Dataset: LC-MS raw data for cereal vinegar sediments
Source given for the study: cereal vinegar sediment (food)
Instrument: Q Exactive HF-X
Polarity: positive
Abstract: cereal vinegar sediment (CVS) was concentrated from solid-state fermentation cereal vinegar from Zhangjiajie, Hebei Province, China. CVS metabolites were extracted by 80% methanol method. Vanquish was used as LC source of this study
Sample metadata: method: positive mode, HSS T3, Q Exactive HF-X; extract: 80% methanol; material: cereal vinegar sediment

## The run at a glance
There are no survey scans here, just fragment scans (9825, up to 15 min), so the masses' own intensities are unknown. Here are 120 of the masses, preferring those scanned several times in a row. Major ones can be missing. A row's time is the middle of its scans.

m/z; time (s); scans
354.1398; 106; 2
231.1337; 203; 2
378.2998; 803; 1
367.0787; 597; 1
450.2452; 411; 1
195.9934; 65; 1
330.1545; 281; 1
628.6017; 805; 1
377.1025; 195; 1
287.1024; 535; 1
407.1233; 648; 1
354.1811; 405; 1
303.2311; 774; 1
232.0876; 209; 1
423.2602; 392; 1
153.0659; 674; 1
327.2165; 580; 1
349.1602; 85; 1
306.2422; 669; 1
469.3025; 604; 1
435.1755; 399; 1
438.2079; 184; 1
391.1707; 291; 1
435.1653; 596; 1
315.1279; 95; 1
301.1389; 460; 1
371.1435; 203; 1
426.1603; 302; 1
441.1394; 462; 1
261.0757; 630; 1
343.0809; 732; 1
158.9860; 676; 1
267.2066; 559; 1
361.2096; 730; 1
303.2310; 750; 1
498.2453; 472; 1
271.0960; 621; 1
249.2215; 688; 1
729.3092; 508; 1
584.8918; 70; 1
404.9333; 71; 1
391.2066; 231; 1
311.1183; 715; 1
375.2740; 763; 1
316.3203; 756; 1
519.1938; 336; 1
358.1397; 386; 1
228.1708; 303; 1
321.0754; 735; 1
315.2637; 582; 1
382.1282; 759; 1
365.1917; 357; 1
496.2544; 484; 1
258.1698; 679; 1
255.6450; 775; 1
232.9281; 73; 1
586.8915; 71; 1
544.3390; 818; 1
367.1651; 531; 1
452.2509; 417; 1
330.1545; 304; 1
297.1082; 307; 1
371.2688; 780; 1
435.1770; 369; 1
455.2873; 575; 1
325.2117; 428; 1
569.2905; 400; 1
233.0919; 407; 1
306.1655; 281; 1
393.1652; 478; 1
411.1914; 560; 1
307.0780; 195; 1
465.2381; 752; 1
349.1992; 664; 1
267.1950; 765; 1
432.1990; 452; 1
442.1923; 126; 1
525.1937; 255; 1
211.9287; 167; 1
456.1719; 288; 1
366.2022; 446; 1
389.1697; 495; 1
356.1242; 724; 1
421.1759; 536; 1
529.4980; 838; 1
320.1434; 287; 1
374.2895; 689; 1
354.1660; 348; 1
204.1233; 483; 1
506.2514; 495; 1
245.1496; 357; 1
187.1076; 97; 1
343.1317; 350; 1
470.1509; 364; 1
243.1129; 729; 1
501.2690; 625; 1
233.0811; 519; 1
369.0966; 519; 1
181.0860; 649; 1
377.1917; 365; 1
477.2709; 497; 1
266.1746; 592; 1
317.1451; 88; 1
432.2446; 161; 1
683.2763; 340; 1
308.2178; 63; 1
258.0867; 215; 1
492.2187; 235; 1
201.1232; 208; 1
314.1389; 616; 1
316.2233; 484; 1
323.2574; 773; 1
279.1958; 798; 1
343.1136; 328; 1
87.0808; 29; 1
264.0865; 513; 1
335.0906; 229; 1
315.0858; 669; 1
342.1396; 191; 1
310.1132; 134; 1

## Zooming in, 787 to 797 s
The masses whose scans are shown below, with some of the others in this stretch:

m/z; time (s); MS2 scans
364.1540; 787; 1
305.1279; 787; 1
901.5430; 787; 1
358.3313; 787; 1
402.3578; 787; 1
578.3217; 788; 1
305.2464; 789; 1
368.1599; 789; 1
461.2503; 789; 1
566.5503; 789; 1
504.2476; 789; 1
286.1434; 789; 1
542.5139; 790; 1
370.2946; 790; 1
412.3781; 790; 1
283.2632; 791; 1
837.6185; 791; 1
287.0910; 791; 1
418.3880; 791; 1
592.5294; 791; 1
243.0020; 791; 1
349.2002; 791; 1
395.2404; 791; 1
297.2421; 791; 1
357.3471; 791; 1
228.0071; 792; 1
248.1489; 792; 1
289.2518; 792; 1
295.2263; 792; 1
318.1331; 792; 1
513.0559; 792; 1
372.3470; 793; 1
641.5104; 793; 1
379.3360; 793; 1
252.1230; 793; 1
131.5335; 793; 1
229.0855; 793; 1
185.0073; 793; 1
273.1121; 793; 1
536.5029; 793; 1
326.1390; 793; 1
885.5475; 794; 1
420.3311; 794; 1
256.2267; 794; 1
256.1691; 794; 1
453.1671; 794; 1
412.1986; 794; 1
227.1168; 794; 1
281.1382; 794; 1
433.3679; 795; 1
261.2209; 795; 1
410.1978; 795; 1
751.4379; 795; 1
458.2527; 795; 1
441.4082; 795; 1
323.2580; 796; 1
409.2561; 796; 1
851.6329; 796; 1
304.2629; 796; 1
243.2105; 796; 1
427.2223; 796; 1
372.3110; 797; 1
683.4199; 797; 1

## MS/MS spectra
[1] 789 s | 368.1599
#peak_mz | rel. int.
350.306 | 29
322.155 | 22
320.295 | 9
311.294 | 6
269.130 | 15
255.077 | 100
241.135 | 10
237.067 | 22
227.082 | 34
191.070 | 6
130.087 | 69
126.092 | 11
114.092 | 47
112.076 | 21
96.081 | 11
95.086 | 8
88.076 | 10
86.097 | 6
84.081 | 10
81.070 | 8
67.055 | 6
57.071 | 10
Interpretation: C20H22N3O4+; most likely C20H21N3O4 as [M+H]+. No structure assigned.
Peak formulas, by exact mass:
m/z 57.071 C4H9+
m/z 67.055 C5H7+
m/z 81.070 C6H9+
m/z 84.081 C5H10N+
m/z 86.097 C5H12N+
m/z 88.076 C4H10NO+
m/z 95.086 C7H11+
m/z 96.081 C6H10N+
m/z 112.076 C6H10NO+
m/z 114.092 C6H12NO+
m/z 126.092 C7H12NO+
m/z 130.087 C6H12NO2+
m/z 227.082 C13H11N2O2+
m/z 237.067 C14H9N2O2+
m/z 241.135 C15H17N2O+
m/z 255.077 C14H11N2O3+
m/z 269.130 C16H17N2O2+ (loss of C4H5NO2)

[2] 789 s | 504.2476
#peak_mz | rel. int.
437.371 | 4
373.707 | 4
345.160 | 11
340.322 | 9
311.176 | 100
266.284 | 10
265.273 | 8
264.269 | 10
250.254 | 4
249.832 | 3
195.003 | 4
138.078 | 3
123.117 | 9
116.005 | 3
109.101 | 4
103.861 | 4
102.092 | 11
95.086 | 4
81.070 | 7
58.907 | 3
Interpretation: By mass alone: 123.117 C9H15+, 102.092 C5H12NO+, 81.070 C6H9+. No confident formula. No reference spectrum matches.

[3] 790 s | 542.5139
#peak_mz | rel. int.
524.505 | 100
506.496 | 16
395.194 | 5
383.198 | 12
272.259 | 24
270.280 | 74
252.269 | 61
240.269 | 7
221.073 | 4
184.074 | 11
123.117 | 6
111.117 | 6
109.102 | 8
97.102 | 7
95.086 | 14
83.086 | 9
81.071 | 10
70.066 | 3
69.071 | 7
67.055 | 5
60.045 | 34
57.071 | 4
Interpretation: C33H68NO4+; most likely C33H67NO4 as [M+H]+. No structure assigned. Class: Sphingolipids.
Peak formulas, by exact mass:
m/z 57.071 C4H9+
m/z 60.045 C2H6NO+
m/z 67.055 C5H7+
m/z 69.071 C5H9+
m/z 81.071 C6H9+
m/z 83.086 C6H11+
m/z 95.086 C7H11+
m/z 97.102 C7H13+
m/z 109.102 C8H13+
m/z 111.117 C8H15+
m/z 123.117 C9H15+
m/z 240.269 C16H34N+
m/z 252.269 C17H34N+
m/z 270.280 C17H36NO+
m/z 272.259 C16H34NO2+
m/z 506.496 C33H64NO2+ (loss of 2 H2O)
m/z 524.505 C33H66NO3+ (loss of H2O)

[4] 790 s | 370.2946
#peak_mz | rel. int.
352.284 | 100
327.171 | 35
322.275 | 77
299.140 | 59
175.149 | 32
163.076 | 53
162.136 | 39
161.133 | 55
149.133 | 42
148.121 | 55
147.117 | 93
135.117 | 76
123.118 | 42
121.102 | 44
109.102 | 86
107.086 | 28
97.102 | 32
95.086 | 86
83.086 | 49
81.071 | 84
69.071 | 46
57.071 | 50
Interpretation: The ion is C21H40NO4+.
Peak formulas, by exact mass:
m/z 57.071 C4H9+
m/z 69.071 C5H9+
m/z 81.071 C6H9+
m/z 83.086 C6H11+
m/z 95.086 C7H11+
m/z 97.102 C7H13+
m/z 107.086 C8H11+
m/z 109.102 C8H13+
m/z 121.102 C9H13+
m/z 123.118 C9H15+
m/z 135.117 C10H15+
m/z 147.117 C11H15+
m/z 149.133 C11H17+
m/z 161.133 C12H17+
m/z 163.076 C10H11O2+
m/z 175.149 C13H19+
m/z 322.275 C20H36NO2+ (loss of CH4O2)

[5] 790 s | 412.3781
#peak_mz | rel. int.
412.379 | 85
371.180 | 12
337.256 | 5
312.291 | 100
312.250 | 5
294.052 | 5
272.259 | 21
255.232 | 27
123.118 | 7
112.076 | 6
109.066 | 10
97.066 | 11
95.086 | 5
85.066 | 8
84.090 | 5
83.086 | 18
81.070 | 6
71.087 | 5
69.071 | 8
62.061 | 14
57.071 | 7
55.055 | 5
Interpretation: The ion is C25H50NO3+.
Peak formulas, by exact mass:
m/z 55.055 C4H7+
m/z 57.071 C4H9+
m/z 62.061 C2H8NO+
m/z 69.071 C5H9+
m/z 71.087 C5H11+
m/z 81.070 C6H9+
m/z 83.086 C6H11+
m/z 85.066 C5H9O+
m/z 95.086 C7H11+
m/z 97.066 C6H9O+
m/z 109.066 C7H9O+
m/z 112.076 C6H10NO+
m/z 123.118 C9H15+
m/z 255.232 C16H31O2+
m/z 272.259 C16H34NO2+
m/z 312.291 C19H38NO2+
m/z 412.379 precursor

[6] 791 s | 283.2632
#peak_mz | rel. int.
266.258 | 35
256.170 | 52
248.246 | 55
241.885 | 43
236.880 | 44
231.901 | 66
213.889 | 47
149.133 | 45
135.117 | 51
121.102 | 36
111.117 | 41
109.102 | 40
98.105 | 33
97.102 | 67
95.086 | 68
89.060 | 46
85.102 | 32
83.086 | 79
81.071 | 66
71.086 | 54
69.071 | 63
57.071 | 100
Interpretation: The ion is C18H35O2+.
Peak formulas, by exact mass:
m/z 57.071 C4H9+
m/z 69.071 C5H9+
m/z 71.086 C5H11+
m/z 81.071 C6H9+
m/z 83.086 C6H11+
m/z 85.102 C6H13+
m/z 95.086 C7H11+
m/z 97.102 C7H13+
m/z 109.102 C8H13+
m/z 111.117 C8H15+
m/z 121.102 C9H13+
m/z 135.117 C10H15+
m/z 149.133 C11H17+

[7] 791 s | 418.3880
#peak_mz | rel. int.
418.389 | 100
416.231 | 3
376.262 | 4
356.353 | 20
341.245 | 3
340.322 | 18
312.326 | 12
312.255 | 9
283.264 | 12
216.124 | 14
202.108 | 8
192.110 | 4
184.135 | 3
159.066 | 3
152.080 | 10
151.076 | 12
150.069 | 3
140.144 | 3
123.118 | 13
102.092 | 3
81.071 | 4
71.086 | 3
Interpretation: Tentative formulas, best first: C24H52NO4+ 0.85. Assuming C24H52NO4+: assigned ions: 356.353 C22H46NO2+, 340.322 C21H42NO2+, 312.326 C20H42NO+, 184.135 C10H18NO2+, 140.144 C9H18N+, 123.118 C9H15+, 102.092 C5H12NO+, 81.071 C6H9+, 71.086 C5H11+. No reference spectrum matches.

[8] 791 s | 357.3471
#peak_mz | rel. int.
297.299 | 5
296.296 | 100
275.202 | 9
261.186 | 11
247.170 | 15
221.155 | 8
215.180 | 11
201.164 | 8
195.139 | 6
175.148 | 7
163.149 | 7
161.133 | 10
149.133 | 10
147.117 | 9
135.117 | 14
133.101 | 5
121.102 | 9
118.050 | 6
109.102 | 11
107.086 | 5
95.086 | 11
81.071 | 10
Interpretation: By mass alone: 149.133 C11H17+, 147.117 C11H15+, 135.117 C10H15+, 133.101 C10H13+, 121.102 C9H13+, 118.050 C4H8NO3+, 109.102 C8H13+, 107.086 C8H11+, 95.086 C7H11+, 81.071 C6H9+. Tentative formulas, best first: C21H45N2O2+ 0.25. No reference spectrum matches.

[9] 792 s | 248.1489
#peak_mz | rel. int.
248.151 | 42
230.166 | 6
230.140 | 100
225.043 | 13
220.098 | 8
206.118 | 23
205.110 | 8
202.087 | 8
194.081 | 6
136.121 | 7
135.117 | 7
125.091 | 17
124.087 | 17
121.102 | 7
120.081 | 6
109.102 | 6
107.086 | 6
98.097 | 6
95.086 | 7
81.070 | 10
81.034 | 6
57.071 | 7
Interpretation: Ion formula probably C11H22NO5+.
Peak formulas, by exact mass:
m/z 57.071 C4H9+
m/z 81.034 C5H5O+
m/z 81.070 C6H9+
m/z 95.086 C7H11+
m/z 98.097 C6H12N+
m/z 107.086 C8H11+
m/z 109.102 C8H13+
m/z 120.081 C8H10N+
m/z 121.102 C9H13+
m/z 135.117 C10H15+
m/z 230.140 C11H20NO4+ (loss of H2O)
m/z 248.151 precursor

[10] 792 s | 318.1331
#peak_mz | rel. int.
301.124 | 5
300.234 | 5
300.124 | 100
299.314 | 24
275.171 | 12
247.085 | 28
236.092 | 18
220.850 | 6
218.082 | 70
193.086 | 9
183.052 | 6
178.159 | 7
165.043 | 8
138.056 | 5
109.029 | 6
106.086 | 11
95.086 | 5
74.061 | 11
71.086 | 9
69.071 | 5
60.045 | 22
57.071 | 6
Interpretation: Ion C17H20NO5+; neutral C17H19NO5, RDBE 9; structure open.
Peak formulas, by exact mass:
m/z 57.071 C4H9+
m/z 60.045 C2H6NO+
m/z 69.071 C5H9+
m/z 71.086 C5H11+
m/z 74.061 C3H8NO+
m/z 95.086 C7H11+
m/z 106.086 C4H12NO2+
m/z 109.029 C6H5O2+
m/z 138.056 C7H8NO2+
m/z 193.086 C11H13O3+
m/z 218.082 C12H12NO3+
m/z 236.092 C12H14NO4+ (loss of C5H6O)
m/z 247.085 C13H13NO4+•
m/z 300.124 C17H18NO4+ (loss of H2O)

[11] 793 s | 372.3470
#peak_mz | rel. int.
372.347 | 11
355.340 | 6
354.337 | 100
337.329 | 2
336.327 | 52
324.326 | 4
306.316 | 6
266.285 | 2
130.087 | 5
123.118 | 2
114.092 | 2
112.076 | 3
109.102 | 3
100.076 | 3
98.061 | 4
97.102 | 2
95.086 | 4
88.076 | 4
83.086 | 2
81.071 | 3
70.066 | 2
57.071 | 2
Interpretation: C22H46NO3+; most likely C22H45NO3 as [M+H]+. No structure assigned.
Peak formulas, by exact mass:
m/z 88.076 C4H10NO+
m/z 95.086 C7H11+
m/z 98.061 C5H8NO+
m/z 130.087 C6H12NO2+
m/z 306.316 C21H40N+
m/z 336.327 C22H42NO+ (loss of 2 H2O)
m/z 354.337 C22H44NO2+ (loss of H2O)
m/z 372.347 precursor

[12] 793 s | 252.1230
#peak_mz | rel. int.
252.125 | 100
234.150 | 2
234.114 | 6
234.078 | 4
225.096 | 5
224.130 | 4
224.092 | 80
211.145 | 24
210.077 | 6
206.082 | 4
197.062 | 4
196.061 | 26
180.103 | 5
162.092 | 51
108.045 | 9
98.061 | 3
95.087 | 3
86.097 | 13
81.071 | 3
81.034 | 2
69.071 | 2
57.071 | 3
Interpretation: The ion is C13H18NO4+.
Peak formulas, by exact mass:
m/z 57.071 C4H9+
m/z 86.097 C5H12N+
m/z 95.087 C7H11+
m/z 108.045 C6H6NO+
m/z 162.092 C10H12NO+ (loss of C3H6O3)
m/z 180.103 C10H14NO2+ (loss of C3H4O2)
m/z 196.061 C9H10NO4+ (loss of C4H8)
m/z 206.082 C11H12NO3+ (loss of C2H6O)
m/z 210.077 C10H12NO4+ (loss of C3H6)
m/z 224.092 C11H14NO4+ (loss of C2H4)
m/z 234.114 C13H16NO3+ (loss of H2O)
m/z 252.125 precursor

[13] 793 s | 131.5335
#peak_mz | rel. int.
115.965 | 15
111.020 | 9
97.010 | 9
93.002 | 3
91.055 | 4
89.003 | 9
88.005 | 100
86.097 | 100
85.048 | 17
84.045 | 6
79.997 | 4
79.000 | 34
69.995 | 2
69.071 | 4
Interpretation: No confident formula. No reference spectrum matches.

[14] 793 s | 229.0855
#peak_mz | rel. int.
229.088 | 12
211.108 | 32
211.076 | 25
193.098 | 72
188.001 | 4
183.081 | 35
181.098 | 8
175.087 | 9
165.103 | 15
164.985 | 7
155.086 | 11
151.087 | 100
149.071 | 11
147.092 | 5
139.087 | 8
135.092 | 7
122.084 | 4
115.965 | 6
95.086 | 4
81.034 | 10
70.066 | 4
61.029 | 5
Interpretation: Ion formula probably C14H13O3+.

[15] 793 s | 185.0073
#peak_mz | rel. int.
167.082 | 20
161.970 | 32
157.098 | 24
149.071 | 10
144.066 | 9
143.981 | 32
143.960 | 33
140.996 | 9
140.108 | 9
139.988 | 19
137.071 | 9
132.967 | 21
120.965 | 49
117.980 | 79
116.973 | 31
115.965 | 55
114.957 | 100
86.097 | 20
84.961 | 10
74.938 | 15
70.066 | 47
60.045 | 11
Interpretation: Likely inorganic or metal-containing ion.

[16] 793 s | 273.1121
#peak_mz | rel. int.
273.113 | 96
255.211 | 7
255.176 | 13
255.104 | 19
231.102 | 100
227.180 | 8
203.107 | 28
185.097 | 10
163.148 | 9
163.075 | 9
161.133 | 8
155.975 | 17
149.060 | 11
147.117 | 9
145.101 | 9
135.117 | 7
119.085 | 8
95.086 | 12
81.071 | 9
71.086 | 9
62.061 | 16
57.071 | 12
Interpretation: The ion is C16H17O4+.
Peak formulas, by exact mass:
m/z 57.071 C4H9+
m/z 71.086 C5H11+
m/z 81.071 C6H9+
m/z 95.086 C7H11+
m/z 119.085 C9H11+
m/z 145.101 C11H13+
m/z 149.060 C9H9O2+
m/z 163.075 C10H11O2+
m/z 185.097 C13H13O+ (loss of C3H4O3)
m/z 231.102 C14H15O3+ (loss of C2H2O)
m/z 273.113 precursor

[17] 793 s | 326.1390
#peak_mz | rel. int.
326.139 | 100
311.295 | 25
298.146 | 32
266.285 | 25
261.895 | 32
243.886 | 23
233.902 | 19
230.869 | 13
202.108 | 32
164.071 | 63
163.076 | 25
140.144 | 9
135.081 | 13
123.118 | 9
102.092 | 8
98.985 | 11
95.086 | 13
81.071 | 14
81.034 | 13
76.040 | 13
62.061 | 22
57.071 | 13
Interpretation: Ion formula probably C19H20NO4+.
Peak formulas, by exact mass:
m/z 57.071 C4H9+
m/z 62.061 C2H8NO+
m/z 76.040 C2H6NO2+
m/z 81.034 C5H5O+
m/z 81.071 C6H9+
m/z 95.086 C7H11+
m/z 102.092 C5H12NO+
m/z 123.118 C9H15+
m/z 135.081 C9H11O+
m/z 163.076 C10H11O2+
m/z 164.071 C9H10NO2+
m/z 298.146 C18H20NO3+ (loss of CO)
m/z 326.139 precursor

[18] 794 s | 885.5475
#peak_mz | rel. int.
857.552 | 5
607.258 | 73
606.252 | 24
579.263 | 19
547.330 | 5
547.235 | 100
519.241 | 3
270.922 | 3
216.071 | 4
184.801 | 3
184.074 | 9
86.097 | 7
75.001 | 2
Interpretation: [M+H]+ of C55H72N4O6; a weak lead is Pheophytin-b, C=Cc1c(C)c2cc3nc(c4c5[nH]c(cc6nc(cc1[nH]2)C(C=O)=C6CC)c(C)c5C(=O)C4C(=O)OC)C(CCC(=O)OCC=C(C)CCCC(C)CCCC(C)CCCC(C)C)C3C or something close to it. Class: Tetrapyrroles and derivatives.
Peak formulas, by exact mass:
m/z 86.097 C5H12N+
m/z 547.235 C33H31N4O4+
m/z 547.330 C32H43N4O4+
m/z 579.263 C34H35N4O5+
m/z 606.252 C35H34N4O6+•
m/z 607.258 C35H35N4O6+

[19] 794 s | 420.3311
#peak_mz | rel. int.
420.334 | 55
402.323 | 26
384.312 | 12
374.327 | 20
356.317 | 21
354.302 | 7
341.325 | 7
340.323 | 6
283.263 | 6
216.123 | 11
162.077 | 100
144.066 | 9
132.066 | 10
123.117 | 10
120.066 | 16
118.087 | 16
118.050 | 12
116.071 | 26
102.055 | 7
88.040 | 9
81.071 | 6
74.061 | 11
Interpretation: C22H46NO6+; most likely C22H45NO6 as [M+H]+. No structure assigned.
Ranked candidates for C22H45NO6 [M+H]+:
CCCCCCCCCCCCCCC(O)C(O)C(CO)NC(C(=O)O)C(C)O (in silico), p=18%
something else, p=82%
Peak formulas, by exact mass:
m/z 74.061 C3H8NO+
m/z 81.071 C6H9+
m/z 88.040 C3H6NO2+
m/z 102.055 C4H8NO2+
m/z 116.071 C5H10NO2+
m/z 118.050 C4H8NO3+
m/z 118.087 C5H12NO2+
m/z 120.066 C4H10NO3+
m/z 123.117 C9H15+
m/z 132.066 C5H10NO3+
m/z 144.066 C6H10NO3+
m/z 162.077 C6H12NO4+
m/z 216.123 C10H18NO4+
m/z 283.263 C18H35O2+
m/z 340.323 C21H42NO2+ (loss of CH4O4)
m/z 354.302 C21H40NO3+
m/z 356.317 C21H42NO3+ (loss of CH2O2 + H2O)
m/z 374.327 C21H44NO4+ (loss of CH2O2)
m/z 384.312 C22H42NO4+ (loss of 2 H2O)
m/z 402.323 C22H44NO5+ (loss of H2O)
m/z 420.334 precursor

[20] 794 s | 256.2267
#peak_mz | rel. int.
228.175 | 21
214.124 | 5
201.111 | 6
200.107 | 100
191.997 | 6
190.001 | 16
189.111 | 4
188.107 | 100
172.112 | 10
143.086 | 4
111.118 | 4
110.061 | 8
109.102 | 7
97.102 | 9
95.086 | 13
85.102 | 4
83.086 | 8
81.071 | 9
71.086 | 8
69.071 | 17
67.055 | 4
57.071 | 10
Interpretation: Ion formula probably C15H30NO2+. Another ion of the same compound would help confirm this.

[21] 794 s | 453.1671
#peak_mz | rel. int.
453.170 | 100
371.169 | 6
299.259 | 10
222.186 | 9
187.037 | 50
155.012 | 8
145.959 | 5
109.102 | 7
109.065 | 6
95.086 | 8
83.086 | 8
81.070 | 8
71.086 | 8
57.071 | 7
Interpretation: By mass alone: 109.102 C8H13+, 95.086 C7H11+, 83.086 C6H11+, 81.070 C6H9+, 71.086 C5H11+. No confident formula. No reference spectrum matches.

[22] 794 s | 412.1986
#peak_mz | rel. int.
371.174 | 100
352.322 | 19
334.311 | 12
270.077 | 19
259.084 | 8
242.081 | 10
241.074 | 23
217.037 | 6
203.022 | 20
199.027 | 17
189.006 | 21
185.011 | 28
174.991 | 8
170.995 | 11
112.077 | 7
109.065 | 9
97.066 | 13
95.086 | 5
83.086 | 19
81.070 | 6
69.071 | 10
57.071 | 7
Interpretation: By mass alone: 112.077 C6H10NO+, 109.065 C7H9O+, 97.066 C6H9O+, 95.086 C7H11+, 83.086 C6H11+, 81.070 C6H9+, 69.071 C5H9+, 57.071 C4H9+. No confident formula. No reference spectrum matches.

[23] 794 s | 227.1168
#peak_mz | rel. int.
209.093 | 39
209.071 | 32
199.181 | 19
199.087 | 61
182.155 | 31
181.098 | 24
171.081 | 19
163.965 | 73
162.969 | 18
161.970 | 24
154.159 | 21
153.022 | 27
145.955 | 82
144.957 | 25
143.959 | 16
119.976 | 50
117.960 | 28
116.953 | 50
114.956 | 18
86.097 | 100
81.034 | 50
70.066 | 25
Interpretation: Mass differences fit C2H4 to 199.087, C2H8NO4P to 86.097. By mass alone: 86.097 C5H12N+, 81.034 C5H5O+, 70.066 C4H8N+. Possible markers: 86.097 (leucine or isoleucine immonium), 70.066 (proline immonium). No confident formula. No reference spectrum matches.

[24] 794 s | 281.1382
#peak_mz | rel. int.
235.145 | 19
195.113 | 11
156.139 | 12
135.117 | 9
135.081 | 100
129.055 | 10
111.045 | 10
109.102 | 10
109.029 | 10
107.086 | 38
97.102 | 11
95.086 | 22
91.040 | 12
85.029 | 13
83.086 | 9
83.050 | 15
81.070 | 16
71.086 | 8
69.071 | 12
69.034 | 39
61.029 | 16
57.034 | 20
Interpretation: The ion is C15H21O5+.
Ranked candidates for C15H22O6 [M+H-H2O]+:
Cc1ccc(C2OC(CO)C(O)C(C(O)CO)O2)cc1C, p=27%
Cc1ccc(C2OCC(O)C(C(O)C(O)CO)O2)cc1C, p=9%
Cc1ccc(C2OCC(O)C(C(O)C(O)CO)O2)c(C)c1, p=7%
something else, p=57%
Peak formulas, by exact mass:
m/z 57.034 C3H5O+
m/z 61.029 C2H5O2+
m/z 69.034 C4H5O+
m/z 69.071 C5H9+
m/z 71.086 C5H11+
m/z 81.070 C6H9+
m/z 83.050 C5H7O+
m/z 83.086 C6H11+
m/z 85.029 C4H5O2+
m/z 91.040 C3H7O3+
m/z 95.086 C7H11+
m/z 97.102 C7H13+
m/z 107.086 C8H11+
m/z 109.029 C6H5O2+
m/z 109.102 C8H13+
m/z 111.045 C6H7O2+
m/z 129.055 C6H9O3+
m/z 135.081 C9H11O+
m/z 135.117 C10H15+

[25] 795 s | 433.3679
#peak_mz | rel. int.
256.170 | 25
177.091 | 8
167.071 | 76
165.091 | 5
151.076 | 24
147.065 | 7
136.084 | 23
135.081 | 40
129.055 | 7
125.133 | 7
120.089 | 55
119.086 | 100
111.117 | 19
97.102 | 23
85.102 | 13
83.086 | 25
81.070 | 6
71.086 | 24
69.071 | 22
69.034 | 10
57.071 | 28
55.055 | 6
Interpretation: C28H49O3+; most likely C28H48O3 as [M+H]+. No structure assigned. Class: Prenol lipids.
Peak formulas, by exact mass:
m/z 55.055 C4H7+
m/z 57.071 C4H9+
m/z 69.034 C4H5O+
m/z 69.071 C5H9+
m/z 71.086 C5H11+
m/z 81.070 C6H9+
m/z 83.086 C6H11+
m/z 85.102 C6H13+
m/z 97.102 C7H13+
m/z 111.117 C8H15+
m/z 119.086 C9H11+
m/z 125.133 C9H17+
m/z 129.055 C6H9O3+
m/z 135.081 C9H11O+
m/z 151.076 C9H11O2+
m/z 165.091 C10H13O2+
m/z 167.071 C9H11O3+
m/z 177.091 C11H13O2+

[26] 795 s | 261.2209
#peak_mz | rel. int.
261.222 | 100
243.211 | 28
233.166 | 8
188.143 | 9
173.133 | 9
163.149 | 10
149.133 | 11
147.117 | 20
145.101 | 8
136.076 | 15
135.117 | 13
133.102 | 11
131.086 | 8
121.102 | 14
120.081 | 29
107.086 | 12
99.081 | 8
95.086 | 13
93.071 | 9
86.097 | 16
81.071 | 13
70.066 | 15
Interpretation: Mass differences fit H2O to 243.211. By mass alone: 173.133 C13H17+, 163.149 C12H19+, 149.133 C11H17+, 147.117 C11H15+, 145.101 C11H13+, 135.117 C10H15+, 133.102 C10H13+, 131.086 C10H11+, 121.102 C9H13+, 107.086 C8H11+, 99.081 C6H11O+, 95.086 C7H11+, 93.071 C7H9+, 81.071 C6H9+. No confident formula. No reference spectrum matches.

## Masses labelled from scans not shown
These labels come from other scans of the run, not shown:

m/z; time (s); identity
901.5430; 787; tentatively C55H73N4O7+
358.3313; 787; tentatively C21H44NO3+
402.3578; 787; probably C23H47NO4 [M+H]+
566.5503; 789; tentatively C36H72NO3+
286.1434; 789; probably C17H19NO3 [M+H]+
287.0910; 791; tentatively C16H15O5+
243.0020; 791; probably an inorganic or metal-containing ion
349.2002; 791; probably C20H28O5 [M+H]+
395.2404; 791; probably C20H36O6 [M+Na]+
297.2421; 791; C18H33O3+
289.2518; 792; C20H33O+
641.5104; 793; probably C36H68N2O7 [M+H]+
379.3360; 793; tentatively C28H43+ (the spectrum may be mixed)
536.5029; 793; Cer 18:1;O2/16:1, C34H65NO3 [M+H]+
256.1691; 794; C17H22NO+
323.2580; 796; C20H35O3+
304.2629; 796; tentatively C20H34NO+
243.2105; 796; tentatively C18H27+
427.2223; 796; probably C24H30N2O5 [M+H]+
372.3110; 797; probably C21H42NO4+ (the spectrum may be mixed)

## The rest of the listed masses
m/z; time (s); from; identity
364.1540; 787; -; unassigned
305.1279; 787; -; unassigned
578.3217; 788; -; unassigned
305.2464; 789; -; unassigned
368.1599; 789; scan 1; probably C20H21N3O4 [M+H]+
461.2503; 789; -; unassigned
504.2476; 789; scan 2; unassigned
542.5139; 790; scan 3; probably C33H67NO4 [M+H]+
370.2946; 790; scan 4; C21H40NO4+
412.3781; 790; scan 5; C25H50NO3+
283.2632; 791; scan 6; C18H35O2+
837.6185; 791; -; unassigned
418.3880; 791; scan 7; unassigned
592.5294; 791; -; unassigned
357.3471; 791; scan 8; unassigned
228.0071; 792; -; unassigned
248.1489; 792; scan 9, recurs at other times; tentatively C11H22NO5+ (perhaps background, or a peak's tail)
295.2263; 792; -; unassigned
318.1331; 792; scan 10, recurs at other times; C17H20NO5+ (perhaps background, or a peak's tail)
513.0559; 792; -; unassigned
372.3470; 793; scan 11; probably C22H45NO3 [M+H]+
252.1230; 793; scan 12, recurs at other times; C13H18NO4+ (perhaps background, or a peak's tail)
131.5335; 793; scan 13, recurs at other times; unassigned (perhaps background, or a peak's tail)
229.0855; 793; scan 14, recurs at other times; tentatively C14H13O3+ (perhaps background, or a peak's tail)
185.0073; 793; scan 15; probably an inorganic or metal-containing ion
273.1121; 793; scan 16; C16H17O4+
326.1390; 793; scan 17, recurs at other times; tentatively C19H20NO4+ (perhaps background, or a peak's tail)
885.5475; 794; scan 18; tentatively Pheophytin-b or an isomer, C55H72N4O6 [M+H]+
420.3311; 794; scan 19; probably C22H45NO6 [M+H]+
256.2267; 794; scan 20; tentatively C15H30NO2+
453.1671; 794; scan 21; unassigned
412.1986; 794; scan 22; unassigned
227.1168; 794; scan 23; unassigned
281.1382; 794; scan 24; C15H21O5+
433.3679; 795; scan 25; probably C28H48O3 [M+H]+
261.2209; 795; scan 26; unassigned
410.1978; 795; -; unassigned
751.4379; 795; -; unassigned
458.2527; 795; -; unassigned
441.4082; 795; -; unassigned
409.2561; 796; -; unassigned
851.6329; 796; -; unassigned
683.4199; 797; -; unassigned